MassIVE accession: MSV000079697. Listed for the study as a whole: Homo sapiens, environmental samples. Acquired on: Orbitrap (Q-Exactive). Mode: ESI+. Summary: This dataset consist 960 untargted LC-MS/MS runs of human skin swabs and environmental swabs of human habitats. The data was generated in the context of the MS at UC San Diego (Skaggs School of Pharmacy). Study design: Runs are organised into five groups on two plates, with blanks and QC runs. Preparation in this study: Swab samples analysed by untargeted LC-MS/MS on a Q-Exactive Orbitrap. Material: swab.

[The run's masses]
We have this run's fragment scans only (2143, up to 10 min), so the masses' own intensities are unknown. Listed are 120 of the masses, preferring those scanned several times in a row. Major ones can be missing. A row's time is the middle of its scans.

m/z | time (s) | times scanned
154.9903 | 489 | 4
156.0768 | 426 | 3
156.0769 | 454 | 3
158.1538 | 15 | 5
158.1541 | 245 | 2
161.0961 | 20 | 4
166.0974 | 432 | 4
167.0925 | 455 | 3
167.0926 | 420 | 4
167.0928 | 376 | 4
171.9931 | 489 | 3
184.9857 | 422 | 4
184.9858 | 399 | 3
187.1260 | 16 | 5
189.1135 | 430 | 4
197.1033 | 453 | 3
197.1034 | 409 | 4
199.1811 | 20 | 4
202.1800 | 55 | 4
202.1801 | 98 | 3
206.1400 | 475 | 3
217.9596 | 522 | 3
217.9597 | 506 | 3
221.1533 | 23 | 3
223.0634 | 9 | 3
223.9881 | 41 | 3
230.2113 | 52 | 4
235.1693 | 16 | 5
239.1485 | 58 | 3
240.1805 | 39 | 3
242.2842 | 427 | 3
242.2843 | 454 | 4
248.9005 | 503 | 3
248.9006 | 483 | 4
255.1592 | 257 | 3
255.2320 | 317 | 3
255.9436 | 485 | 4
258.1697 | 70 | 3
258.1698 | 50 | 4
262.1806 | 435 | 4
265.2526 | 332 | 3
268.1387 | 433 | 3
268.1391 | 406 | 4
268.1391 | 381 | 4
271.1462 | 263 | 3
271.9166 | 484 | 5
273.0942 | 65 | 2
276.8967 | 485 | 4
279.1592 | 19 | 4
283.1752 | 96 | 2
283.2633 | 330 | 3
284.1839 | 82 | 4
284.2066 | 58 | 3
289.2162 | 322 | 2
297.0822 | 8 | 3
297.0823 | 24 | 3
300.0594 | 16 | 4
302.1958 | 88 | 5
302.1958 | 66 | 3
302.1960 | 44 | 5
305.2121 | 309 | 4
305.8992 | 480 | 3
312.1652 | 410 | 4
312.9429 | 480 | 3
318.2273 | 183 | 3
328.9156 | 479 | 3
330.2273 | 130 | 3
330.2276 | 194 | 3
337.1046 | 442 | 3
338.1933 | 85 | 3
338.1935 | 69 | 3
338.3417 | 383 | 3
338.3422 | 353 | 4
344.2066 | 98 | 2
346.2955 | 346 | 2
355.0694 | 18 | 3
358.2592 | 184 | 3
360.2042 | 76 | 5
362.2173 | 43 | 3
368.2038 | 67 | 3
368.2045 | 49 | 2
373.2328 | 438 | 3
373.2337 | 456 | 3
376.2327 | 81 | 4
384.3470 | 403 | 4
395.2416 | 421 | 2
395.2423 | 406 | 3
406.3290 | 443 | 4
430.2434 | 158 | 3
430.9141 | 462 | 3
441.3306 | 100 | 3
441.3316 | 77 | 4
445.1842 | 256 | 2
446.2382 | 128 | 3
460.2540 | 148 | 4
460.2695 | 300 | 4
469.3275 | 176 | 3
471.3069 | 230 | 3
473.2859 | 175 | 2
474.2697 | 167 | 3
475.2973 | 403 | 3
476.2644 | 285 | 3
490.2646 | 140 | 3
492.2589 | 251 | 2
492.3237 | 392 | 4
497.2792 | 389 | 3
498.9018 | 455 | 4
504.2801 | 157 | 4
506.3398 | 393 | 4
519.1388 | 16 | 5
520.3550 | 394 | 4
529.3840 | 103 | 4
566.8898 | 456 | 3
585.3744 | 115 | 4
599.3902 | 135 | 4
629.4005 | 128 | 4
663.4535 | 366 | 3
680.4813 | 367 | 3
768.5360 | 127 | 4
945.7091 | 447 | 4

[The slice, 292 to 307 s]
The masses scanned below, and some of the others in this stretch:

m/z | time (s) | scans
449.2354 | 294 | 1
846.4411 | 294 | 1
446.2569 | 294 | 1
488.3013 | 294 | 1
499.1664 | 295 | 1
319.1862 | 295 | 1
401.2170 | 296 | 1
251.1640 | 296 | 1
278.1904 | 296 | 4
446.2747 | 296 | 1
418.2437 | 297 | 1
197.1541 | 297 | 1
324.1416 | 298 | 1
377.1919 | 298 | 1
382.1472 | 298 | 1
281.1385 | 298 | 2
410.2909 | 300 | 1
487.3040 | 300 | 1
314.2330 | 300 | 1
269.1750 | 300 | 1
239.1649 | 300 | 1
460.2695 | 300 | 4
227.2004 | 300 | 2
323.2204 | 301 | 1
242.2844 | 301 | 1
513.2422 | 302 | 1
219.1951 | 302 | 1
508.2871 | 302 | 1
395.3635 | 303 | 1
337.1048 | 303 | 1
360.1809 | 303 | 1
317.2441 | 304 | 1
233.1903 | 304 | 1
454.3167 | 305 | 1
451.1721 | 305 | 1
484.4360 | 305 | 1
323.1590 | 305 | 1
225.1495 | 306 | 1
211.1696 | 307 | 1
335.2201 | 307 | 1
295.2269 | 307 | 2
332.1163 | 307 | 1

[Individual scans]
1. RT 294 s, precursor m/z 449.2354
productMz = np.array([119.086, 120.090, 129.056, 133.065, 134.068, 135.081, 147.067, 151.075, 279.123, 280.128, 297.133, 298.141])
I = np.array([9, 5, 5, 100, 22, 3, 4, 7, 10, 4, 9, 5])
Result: Small ions: 119.086 C9H11+. No formula scored well. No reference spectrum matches.

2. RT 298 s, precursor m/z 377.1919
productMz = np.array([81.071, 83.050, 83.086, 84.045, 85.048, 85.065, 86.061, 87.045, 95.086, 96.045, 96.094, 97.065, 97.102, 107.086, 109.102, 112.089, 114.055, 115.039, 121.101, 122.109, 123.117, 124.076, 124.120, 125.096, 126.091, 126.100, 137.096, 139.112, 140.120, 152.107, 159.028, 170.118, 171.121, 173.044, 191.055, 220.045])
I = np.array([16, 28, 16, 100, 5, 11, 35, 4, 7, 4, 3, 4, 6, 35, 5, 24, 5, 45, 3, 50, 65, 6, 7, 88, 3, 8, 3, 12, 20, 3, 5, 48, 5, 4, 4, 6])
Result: Small ions: 115.039 C5H7O3+, 107.086 C8H11+, 97.102 C7H13+, 95.086 C7H11+, 86.061 C4H8NO+, 85.065 C5H9O+, 84.045 C4H6NO+, 83.086 C6H11+, 83.050 C5H7O+, 81.071 C6H9+. Often a marker: 84.045 (glutamate or glutamine fragment); isomers are possible. Ranked ion formulas (unconfirmed): C16H29N2O8+, score 0.49. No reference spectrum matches.

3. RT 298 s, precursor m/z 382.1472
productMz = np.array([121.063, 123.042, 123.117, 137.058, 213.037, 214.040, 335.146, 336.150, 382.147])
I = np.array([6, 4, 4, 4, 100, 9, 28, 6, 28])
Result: Tentative composition C16H25NNaO8+. (p = 0.64).
Fragment ions: 121.063: C6H10NaO+ | 123.042: C5H8NaO2+ | 213.037: C7H10NaO6+ loss of C9H15NO2 | 382.147: C16H25NNaO8+ precursor

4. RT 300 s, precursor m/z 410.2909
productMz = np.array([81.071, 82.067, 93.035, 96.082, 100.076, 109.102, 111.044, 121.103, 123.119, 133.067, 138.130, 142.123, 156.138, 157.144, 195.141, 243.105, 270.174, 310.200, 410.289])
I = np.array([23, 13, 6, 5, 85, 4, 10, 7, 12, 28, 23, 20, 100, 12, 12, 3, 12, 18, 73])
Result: Tentatively the lipid FA 18:2 amide of glutamic acid (C23H39NO5, [M+H]+). A better scan would help confirm this. (p = 0.51).
Fragment ions: 96.082: C6H10N+ | 100.076: C5H10NO+ | 109.102: C8H13+ | 111.044: C6H7O2+ | 142.123: C8H16NO+ | 156.138: C9H18NO+ | 410.289: C23H40NO5+ precursor

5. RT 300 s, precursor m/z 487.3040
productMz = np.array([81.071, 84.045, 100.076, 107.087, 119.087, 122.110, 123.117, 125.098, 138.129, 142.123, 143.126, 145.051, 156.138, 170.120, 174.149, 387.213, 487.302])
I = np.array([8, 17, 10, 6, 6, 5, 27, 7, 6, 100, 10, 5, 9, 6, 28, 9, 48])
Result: Small ions: 100.076 C5H10NO+, 84.045 C4H6NO+. Often a marker: 84.045 (glutamate or glutamine fragment); isomers are possible. No formula scored well. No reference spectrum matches.

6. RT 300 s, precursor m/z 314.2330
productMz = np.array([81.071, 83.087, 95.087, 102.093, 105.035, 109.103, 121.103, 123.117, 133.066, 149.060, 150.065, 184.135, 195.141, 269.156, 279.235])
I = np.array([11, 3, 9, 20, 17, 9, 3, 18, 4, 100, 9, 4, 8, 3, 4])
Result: Composition C17H32NO4+; not identified further. A better scan would help confirm this. (p = 0.91).
Fragment ions: 149.060: C9H9O2+

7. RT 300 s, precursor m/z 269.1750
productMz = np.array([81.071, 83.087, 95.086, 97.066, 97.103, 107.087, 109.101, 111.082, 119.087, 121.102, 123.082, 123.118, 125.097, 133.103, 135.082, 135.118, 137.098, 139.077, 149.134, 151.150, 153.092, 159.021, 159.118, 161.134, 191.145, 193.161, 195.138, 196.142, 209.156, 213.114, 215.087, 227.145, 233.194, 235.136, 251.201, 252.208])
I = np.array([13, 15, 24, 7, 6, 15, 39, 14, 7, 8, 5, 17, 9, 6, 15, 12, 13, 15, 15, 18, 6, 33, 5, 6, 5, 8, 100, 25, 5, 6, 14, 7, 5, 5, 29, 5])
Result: Composition C15H25O4+; not identified further. A better scan would help confirm this.

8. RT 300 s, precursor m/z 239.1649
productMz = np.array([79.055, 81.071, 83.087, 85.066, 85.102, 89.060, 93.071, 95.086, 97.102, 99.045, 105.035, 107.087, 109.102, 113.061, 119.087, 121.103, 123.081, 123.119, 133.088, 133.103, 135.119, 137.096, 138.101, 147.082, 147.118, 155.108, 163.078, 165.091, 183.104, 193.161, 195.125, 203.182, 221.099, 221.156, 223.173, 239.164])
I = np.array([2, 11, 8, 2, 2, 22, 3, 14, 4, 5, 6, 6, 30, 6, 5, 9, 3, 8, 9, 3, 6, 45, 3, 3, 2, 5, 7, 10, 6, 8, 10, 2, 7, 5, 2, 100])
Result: Tentative composition C14H23O3+. (p = 0.84).
Fragment ions: 79.055: C6H7+ loss of C8H16O3 | 85.066: C5H9O+ loss of C9H14O2 | 85.102: C6H13+ loss of C8H10O3 | 93.071: C7H9+ loss of C7H14O3 | 95.086: C7H11+ loss of C7H12O3 | 97.102: C7H13+ loss of C7H10O3 | 99.045: C5H7O2+ loss of C9H16O | 109.102: C8H13+ loss of C6H10O3 | 123.081: C8H11O+ loss of C6H12O2 | 133.103: C10H13+ loss of C4H10O3 | 137.096: C9H13O+ loss of C5H10O2 | 155.108: C9H15O2+ loss of C5H8O | 165.091: C10H13O2+ loss of C4H10O | 239.164: C14H23O3+ precursor

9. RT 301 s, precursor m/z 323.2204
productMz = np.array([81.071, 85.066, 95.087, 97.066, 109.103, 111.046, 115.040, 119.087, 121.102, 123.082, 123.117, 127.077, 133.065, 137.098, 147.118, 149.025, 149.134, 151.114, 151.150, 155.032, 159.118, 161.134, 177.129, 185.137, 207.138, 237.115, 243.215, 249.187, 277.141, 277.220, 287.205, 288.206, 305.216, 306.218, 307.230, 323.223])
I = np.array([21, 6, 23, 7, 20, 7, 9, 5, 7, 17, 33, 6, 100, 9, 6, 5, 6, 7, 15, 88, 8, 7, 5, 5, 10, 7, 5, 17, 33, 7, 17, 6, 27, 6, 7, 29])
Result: Composition C19H31O4+; not identified further. A better scan would help confirm this.

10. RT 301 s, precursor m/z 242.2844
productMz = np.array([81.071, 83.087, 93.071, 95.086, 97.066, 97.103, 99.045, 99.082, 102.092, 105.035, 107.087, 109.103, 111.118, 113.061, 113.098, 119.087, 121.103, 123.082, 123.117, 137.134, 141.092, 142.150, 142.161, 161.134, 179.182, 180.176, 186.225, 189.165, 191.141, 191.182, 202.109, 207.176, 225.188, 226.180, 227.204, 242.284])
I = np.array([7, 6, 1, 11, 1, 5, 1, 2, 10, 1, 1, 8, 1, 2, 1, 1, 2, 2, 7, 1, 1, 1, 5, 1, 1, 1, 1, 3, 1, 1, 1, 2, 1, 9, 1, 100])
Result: Tentative composition C16H36N+.

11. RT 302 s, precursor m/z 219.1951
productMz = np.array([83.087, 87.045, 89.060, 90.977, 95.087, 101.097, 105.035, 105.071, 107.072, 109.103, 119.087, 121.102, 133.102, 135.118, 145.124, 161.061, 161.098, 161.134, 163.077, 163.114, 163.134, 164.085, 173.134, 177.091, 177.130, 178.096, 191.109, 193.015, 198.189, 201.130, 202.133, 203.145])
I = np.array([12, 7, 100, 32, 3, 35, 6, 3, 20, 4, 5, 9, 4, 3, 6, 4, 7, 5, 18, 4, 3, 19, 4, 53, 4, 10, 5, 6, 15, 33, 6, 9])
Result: Likely formula C12H26O3 ([M+H]+, ion C12H27O3+).

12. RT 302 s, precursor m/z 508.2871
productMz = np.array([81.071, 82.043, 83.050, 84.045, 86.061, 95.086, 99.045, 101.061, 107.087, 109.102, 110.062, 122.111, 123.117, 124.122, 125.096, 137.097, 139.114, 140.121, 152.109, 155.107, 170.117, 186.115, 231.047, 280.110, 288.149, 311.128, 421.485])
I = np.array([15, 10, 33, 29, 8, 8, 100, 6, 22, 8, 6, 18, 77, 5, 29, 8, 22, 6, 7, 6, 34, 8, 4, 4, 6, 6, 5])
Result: Small ions: 155.107 C9H15O2+, 137.097 C9H13O+, 125.096 C8H13O+, 109.102 C8H13+, 99.045 C5H7O2+, 95.086 C7H11+, 84.045 C4H6NO+, 83.050 C5H7O+. Often a marker: 84.045 (glutamate or glutamine fragment); isomers are possible. No formula scored well. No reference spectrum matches.

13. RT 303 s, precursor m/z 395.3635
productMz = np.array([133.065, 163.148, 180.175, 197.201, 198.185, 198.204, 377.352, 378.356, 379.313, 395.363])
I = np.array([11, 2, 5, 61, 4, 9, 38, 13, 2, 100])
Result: Composition C24H47N2O2+; not identified further. (p = 0.96).
Fragment ions: 133.065: C9H9O+ | 180.175: C12H22N+ | 197.201: C12H25N2+ loss of C12H22O2 | 198.185: C12H24NO+ loss of C12H23NO | 377.352: C24H45N2O+ loss of H2O | 395.363: C24H47N2O2+ precursor

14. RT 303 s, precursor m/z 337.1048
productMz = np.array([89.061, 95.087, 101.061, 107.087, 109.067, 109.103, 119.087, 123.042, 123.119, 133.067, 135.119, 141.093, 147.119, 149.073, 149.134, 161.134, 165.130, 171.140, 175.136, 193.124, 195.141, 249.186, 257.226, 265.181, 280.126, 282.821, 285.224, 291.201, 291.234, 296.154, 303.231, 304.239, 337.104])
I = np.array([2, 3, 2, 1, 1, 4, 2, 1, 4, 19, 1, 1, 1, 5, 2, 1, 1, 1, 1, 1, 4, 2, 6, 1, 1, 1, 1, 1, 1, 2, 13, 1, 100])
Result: Tentative composition C18H18NaO5+. A better scan would help confirm this.

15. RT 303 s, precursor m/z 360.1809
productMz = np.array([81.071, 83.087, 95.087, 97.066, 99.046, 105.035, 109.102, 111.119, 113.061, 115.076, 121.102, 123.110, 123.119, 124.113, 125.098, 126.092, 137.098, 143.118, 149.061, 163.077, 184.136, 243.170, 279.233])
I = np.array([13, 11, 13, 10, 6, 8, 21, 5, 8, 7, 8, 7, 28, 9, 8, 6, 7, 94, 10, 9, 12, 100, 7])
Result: Tentative composition C20H26NO5+. Much of the strong signal is not assigned to this ion.

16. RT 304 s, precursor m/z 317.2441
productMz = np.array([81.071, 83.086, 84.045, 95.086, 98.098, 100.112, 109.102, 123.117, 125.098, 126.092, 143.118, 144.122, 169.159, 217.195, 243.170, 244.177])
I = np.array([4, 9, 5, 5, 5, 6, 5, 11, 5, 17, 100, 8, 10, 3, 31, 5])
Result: Tentative composition C16H33N2O4+. (p = 0.58).
Chance of each structure for C16H32N2O4 [M+H]+: CC(C)(C)OC(=O)NCCCCCCNC(=O)OC(C)(C)C: 0.10 | butyl N-[6-(butoxycarbonylamino)hexyl]carbamate, CCCCOC(=O)NCCCCCCNC(=O)OCCCC: 0.08 | butyl N-[5-(butoxycarbonylamino)-2-methylpentyl]carbamate, CCCCOC(=O)NCCCC(C)CNC(=O)OCCCC: 0.07 | something else: 0.75
Fragment ions: 83.086: C6H11+ | 84.045: C4H6NO+ | 95.086: C7H11+ | 98.098: C6H12N+ | 100.112: C6H14N+ | 109.102: C8H13+ | 126.092: C7H12NO+ loss of C9H21NO3 | 143.118: C7H15N2O+ loss of C9H18O3 | 169.159: C11H21O+ loss of C5H12N2O3 | 243.170: C12H23N2O3+ loss of C4H10O

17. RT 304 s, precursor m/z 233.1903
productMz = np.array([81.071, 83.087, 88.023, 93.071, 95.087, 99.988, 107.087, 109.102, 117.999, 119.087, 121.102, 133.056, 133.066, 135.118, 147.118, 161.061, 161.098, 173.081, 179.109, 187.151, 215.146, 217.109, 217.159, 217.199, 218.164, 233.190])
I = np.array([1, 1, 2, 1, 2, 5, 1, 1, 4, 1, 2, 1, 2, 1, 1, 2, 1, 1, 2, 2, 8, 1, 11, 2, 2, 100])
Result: Tentative composition C16H25O+. A better scan would help confirm this.

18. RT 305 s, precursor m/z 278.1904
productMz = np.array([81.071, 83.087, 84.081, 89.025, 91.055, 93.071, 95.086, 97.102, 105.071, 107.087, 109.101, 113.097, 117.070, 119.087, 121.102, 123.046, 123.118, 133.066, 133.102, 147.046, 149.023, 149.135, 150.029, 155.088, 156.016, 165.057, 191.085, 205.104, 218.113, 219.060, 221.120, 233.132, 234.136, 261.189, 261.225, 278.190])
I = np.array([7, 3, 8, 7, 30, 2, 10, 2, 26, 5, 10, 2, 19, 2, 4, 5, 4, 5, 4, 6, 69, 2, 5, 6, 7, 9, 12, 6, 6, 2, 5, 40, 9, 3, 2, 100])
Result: Composition C20H24N+; not identified further. (p = 1.00). Class: Dibenzocycloheptenes.
Fragment ions: 83.087: C6H11+ loss of C14H13N | 84.081: C5H10N+ loss of C15H14 | 91.055: C7H7+ loss of C13H17N | 95.086: C7H11+ loss of C13H13N | 109.101: C8H13+ loss of C12H11N | 117.070: C9H9+ loss of C11H15N | 121.102: C9H13+ loss of C11H11N | 133.102: C10H13+ loss of C10H11N | 165.057: C12H7N+• | 191.085: C15H11+ loss of C5H13N | 233.132: C18H17+ loss of C2H7N | 278.190: C20H24N+ precursor

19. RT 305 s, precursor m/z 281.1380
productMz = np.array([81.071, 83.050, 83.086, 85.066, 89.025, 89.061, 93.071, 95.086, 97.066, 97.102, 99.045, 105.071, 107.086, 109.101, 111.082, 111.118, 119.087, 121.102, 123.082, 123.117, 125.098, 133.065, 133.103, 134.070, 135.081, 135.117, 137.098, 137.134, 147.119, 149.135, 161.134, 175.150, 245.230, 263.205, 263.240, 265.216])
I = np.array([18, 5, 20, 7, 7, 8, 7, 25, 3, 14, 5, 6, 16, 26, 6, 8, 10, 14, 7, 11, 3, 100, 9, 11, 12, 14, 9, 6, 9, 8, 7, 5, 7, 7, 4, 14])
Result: Likely formula C15H20O5 ([M+H]+, ion C15H21O5+). (p = 0.86).
Fragment ions: 81.071: C6H9+ | 83.050: C5H7O+ loss of C10H14O4 | 83.086: C6H11+ loss of C9H10O5 | 95.086: C7H11+ loss of C8H10O5 | 97.102: C7H13+ loss of C8H8O5 | 99.045: C5H7O2+ loss of C10H14O3 | 107.086: C8H11+ loss of C7H10O5 | 109.101: C8H13+ loss of C7H8O5 | 111.082: C7H11O+ loss of C8H10O4 | 121.102: C9H13+ loss of C6H8O5 | 133.065: C9H9O+ loss of C6H12O4 | 135.081: C9H11O+ loss of C6H10O4 | 135.117: C10H15+ loss of C5H6O5 | 137.134: C10H17+ loss of C5H4O5

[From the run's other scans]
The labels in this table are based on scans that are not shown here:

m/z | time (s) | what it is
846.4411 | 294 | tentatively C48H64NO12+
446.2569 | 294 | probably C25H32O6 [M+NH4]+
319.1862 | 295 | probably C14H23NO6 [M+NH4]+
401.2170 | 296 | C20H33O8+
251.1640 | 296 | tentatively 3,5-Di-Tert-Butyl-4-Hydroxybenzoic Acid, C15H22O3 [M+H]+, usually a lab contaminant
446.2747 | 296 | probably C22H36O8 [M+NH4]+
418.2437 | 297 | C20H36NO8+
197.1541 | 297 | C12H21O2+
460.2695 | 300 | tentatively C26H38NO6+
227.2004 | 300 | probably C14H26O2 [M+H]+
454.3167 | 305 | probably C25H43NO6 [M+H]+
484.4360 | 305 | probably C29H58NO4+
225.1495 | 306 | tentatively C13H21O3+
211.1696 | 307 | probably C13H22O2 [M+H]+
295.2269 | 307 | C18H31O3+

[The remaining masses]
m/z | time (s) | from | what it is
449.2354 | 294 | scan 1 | unknown
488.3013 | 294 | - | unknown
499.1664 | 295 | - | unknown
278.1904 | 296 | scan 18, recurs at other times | C20H24N+ (perhaps background, or a peak's tail)
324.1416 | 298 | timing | probably [M+Na]+ of the molecule that gives 319.1862 (C14H23NO6)
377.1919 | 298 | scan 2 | unknown
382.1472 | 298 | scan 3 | tentatively C16H25NNaO8+
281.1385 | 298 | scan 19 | probably C15H20O5 [M+H]+
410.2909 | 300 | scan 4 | tentatively FA 18:2 amide of glutamic acid, C23H39NO5 [M+H]+
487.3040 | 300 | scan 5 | unknown
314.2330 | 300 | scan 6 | probably C17H32NO4+
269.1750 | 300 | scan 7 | probably C15H25O4+
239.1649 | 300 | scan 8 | tentatively C14H23O3+
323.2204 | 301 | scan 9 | probably C19H31O4+
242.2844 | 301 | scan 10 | tentatively C16H36N+
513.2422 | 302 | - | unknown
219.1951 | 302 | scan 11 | probably C12H26O3 [M+H]+
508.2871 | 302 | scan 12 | unknown
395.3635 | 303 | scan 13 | C24H47N2O2+
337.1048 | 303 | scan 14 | tentatively C18H18NaO5+
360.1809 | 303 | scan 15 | tentatively C20H26NO5+ (the spectrum may be mixed)
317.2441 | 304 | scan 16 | tentatively C16H33N2O4+
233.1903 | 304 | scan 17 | tentatively C16H25O+
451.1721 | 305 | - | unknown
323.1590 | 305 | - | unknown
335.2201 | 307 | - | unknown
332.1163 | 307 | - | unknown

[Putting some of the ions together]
- At 295 s, 2 masses probably come from one molecule, C14H23NO6: 319.1862 [M+NH4]+ and 324.1416 [M+Na]+.